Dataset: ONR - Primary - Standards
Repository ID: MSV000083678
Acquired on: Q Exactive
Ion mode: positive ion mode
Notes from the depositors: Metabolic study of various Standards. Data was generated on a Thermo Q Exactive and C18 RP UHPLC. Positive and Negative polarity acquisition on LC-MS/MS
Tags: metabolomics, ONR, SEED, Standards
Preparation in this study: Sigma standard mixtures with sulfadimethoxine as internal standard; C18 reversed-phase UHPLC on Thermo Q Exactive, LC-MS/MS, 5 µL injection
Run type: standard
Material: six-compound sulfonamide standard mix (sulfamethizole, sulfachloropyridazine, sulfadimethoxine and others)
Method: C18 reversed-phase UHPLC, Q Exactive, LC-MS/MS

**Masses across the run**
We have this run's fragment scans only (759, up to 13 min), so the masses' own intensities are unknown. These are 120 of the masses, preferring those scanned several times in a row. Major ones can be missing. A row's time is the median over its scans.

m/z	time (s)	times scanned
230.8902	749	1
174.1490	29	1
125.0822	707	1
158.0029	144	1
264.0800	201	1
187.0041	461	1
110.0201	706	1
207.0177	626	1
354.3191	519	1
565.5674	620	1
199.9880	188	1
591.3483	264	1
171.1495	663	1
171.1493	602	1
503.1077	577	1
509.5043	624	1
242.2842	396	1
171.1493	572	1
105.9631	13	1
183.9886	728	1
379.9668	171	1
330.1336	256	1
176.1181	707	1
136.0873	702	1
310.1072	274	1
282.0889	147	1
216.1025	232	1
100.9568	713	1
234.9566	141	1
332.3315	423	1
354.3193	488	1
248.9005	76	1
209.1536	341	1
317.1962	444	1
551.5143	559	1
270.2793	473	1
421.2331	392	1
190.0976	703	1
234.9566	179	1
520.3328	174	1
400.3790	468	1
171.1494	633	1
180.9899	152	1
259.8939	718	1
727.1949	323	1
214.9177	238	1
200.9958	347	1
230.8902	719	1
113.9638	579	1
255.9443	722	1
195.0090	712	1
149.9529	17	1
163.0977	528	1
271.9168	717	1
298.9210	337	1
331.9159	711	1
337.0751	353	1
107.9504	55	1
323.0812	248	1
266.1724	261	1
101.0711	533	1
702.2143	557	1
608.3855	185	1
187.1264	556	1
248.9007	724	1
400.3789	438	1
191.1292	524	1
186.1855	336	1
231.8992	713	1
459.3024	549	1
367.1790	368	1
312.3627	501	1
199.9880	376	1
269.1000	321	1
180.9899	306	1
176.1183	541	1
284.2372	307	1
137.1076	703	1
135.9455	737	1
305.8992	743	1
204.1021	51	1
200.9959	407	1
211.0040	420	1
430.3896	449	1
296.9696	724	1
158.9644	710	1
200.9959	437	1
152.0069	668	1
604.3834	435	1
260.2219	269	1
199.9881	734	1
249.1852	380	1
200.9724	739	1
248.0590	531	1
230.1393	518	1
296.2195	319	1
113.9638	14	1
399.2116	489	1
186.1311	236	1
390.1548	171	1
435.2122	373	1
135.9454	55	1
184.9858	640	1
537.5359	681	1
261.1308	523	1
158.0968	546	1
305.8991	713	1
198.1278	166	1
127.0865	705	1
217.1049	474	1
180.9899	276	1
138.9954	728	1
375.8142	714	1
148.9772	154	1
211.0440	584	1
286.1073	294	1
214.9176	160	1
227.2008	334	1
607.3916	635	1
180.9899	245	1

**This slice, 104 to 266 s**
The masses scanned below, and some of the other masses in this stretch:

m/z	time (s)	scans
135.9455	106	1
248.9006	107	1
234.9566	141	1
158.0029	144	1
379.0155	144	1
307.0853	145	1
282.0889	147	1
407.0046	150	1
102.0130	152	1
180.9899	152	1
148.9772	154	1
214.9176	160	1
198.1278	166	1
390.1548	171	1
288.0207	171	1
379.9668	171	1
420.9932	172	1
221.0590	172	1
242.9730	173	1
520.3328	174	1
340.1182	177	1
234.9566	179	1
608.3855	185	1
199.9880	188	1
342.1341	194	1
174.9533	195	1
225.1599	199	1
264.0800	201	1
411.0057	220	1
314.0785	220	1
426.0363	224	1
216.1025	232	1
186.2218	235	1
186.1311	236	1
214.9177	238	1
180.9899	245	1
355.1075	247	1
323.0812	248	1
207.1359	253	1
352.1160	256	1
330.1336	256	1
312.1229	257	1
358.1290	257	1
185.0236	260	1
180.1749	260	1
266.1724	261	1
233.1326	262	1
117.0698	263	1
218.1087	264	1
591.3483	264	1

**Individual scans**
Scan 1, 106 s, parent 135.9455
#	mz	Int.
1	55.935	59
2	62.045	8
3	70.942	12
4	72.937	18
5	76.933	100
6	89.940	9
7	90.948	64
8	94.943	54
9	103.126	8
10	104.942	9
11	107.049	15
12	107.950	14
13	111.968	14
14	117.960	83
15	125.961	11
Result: Likely inorganic or metal-containing ion. (p = 0.80)

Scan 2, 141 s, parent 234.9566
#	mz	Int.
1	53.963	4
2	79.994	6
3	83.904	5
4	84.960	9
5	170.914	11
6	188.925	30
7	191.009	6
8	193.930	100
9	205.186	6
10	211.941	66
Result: Likely inorganic or metal-containing ion. (p = 0.80)

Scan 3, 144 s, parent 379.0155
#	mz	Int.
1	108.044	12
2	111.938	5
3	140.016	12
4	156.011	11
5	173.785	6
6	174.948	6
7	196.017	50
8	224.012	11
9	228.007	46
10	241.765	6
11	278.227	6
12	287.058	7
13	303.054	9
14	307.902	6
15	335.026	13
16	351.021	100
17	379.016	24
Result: Precursor loses CO to 351.021, CO2 to 335.026.

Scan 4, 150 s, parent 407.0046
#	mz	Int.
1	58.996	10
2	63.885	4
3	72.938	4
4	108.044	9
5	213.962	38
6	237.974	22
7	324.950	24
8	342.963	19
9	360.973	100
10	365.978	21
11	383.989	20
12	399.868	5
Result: Likely inorganic or metal-containing ion. (p = 0.80)

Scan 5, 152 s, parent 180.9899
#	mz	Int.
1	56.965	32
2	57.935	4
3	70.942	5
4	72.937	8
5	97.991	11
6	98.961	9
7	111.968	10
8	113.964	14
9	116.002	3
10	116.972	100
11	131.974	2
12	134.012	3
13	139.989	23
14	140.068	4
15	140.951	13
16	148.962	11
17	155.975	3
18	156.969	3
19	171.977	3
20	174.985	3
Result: Likely inorganic or metal-containing ion. (p = 0.80)

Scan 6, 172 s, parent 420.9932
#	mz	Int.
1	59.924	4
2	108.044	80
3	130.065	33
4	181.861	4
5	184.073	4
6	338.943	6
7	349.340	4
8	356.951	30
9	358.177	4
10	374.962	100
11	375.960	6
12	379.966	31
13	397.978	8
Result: Formula candidates: C14H14ClN2O7S2+, score 0.20.

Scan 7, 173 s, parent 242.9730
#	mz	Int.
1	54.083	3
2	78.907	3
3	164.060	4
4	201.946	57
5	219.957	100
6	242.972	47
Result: Likely inorganic or metal-containing ion. (p = 0.65)

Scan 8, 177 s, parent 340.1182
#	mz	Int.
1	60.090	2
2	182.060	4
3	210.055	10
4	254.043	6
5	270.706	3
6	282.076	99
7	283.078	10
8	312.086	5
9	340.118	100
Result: Ion formula probably C19H18NO5+. (p = 0.73).
Peaks:
- 182.060 = C12H8NO+
- 210.055 = C13H8NO2+
- 282.076 = C16H12NO4+ (C3H6O lost)
- 312.086 = C17H14NO5+ (C2H4 lost)
- 340.118 = C19H18NO5+ precursor

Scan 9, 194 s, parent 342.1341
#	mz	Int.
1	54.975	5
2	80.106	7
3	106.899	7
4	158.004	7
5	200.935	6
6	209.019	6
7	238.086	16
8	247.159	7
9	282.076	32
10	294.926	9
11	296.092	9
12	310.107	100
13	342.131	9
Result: Ion formula probably C19H20NO5+. (p = 0.60).
Peaks:
- 238.086 = C15H12NO2+
- 282.076 = C16H12NO4+ (C3H8O lost)
- 296.092 = C17H14NO4+ (C2H6O lost)
- 310.107 = C18H16NO4+ (CH4O lost)
- 342.131 = C19H20NO5+ precursor

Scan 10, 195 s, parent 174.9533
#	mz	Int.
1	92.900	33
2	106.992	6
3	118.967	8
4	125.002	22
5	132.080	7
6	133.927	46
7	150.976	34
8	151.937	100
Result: Likely inorganic or metal-containing ion. (p = 0.80)

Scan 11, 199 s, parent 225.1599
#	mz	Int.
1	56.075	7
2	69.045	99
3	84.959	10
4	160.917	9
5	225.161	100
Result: C12H21N2O2+; most likely C12H20N2O2 as [M+H]+. No structure assigned. (p = 0.84).
Peaks:
- 69.045 = C3H5N2+
- 225.161 = C12H21N2O2+ precursor
Chance of each structure for C12H20N2O2 [M+H]+:
- isamoxole, CCCCN(C(=O)C(C)C)c1nc(C)co1: 0.28
- not listed: 0.72

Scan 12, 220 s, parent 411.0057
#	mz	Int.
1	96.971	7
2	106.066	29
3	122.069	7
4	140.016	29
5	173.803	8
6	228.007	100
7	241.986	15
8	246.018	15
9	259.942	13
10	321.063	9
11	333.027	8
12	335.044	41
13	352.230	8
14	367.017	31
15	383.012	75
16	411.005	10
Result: Precursor loses CO to 383.012. Formula candidates: C14H11N4O7S2+, score 0.15.

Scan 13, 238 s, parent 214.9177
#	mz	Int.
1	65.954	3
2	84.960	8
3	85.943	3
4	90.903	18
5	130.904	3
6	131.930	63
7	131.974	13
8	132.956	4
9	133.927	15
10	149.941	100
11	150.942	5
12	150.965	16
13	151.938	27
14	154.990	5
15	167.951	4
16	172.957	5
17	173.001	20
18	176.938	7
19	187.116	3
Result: Likely inorganic or metal-containing ion. (p = 0.80)

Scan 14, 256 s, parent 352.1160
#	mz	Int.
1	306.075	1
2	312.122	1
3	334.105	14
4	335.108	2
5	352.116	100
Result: C18H19NNaO5+; most likely C18H19NO5 as [M+Na]+. No structure assigned. (p = 0.74).
Peaks:
- 334.105 = C18H17NNaO4+ (H2O lost)
- 352.116 = C18H19NNaO5+ precursor

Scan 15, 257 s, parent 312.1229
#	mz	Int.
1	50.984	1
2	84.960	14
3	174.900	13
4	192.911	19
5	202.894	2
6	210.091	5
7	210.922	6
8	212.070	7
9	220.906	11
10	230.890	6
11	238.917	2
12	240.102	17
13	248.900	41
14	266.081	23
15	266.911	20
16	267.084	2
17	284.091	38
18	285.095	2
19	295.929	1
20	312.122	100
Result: The ion is C18H18NO4+.

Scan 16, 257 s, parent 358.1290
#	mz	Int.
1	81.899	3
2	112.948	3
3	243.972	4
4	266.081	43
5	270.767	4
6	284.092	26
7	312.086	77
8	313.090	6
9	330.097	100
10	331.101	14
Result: C19H20NO6+; most likely C19H19NO6 as [M+H]+. No structure assigned. (p = 0.88).
Peaks:
- 266.081 = C16H12NO3+ (C3H8O3 lost)
- 284.092 = C16H14NO4+ (C3H6O2 lost)
- 312.086 = C17H14NO5+ (C2H6O lost)
- 330.097 = C17H16NO6+ (C2H4 lost)
Chance of each structure for C19H19NO6 [M+H]+:
- CCOC(=O)c1cn2c(cc1=O)-c1cc3c(cc1CC2)OCC(O)CO3: 0.10
- not listed: 0.90

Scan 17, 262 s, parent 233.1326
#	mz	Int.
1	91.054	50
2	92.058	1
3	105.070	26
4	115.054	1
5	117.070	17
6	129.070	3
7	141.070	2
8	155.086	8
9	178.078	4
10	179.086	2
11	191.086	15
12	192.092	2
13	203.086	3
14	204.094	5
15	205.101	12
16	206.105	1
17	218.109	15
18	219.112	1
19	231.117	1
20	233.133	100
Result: The ion is C18H17+. (p = 1.00).
Peaks:
- 91.054 = C7H7+
- 105.070 = C8H9+
- 117.070 = C9H9+
- 129.070 = C10H9+
- 155.086 = C12H11+ (C6H6 lost)
- 191.086 = C15H11+ (C3H6 lost)
- 203.086 = C16H11+ (C2H6 lost)
- 204.094 = C16H12+•
- 205.101 = C16H13+ (C2H4 lost)
- 218.109 = C17H14+•
- 233.133 = C18H17+ precursor

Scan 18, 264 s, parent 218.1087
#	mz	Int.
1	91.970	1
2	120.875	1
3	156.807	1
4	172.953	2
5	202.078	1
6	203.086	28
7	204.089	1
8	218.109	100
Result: Formula candidates: C12H13FN3+, score 0.48.

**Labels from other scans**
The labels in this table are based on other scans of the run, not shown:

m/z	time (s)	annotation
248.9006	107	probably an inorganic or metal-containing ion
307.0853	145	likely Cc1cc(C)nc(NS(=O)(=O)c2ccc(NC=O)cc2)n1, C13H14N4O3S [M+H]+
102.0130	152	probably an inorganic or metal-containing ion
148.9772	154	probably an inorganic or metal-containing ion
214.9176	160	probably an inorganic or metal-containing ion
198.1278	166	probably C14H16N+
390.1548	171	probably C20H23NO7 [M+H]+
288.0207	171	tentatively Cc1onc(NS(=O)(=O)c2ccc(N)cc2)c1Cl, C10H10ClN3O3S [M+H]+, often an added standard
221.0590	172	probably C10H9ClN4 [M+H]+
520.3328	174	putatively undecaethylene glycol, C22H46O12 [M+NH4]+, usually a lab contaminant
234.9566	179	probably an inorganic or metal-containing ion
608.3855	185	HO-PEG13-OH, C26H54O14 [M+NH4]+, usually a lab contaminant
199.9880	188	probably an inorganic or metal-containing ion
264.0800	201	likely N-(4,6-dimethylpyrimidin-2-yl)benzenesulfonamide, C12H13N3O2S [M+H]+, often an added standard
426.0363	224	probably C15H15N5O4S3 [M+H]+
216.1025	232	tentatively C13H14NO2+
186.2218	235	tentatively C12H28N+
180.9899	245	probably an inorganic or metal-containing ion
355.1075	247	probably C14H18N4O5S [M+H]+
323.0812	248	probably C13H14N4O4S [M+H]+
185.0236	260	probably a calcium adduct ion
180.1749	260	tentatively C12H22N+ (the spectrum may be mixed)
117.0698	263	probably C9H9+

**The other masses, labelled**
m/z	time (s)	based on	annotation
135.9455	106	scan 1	probably an inorganic or metal-containing ion
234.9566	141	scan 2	probably an inorganic or metal-containing ion
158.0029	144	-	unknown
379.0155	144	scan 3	unknown
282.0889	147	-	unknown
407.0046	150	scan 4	probably an inorganic or metal-containing ion
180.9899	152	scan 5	probably an inorganic or metal-containing ion
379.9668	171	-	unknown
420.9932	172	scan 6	unknown
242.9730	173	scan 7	probably an inorganic or metal-containing ion
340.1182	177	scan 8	tentatively C19H18NO5+
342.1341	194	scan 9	tentatively C19H20NO5+
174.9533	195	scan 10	probably an inorganic or metal-containing ion
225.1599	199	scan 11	probably C12H20N2O2 [M+H]+
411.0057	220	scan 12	unknown
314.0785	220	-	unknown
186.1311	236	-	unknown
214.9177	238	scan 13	probably an inorganic or metal-containing ion
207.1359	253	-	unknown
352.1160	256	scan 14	probably C18H19NO5 [M+Na]+
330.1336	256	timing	probably [M+H]+ of the molecule that gives 352.1160 (C18H19NO5)
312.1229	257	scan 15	probably C18H18NO4+
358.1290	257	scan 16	probably C19H19NO6 [M+H]+
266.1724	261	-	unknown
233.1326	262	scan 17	C18H17+
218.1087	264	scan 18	unknown
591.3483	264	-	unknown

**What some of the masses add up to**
- At 256 s, 2 masses probably come from one molecule, C18H19NO5: 352.1160 [M+Na]+ and 330.1336 [M+H]+.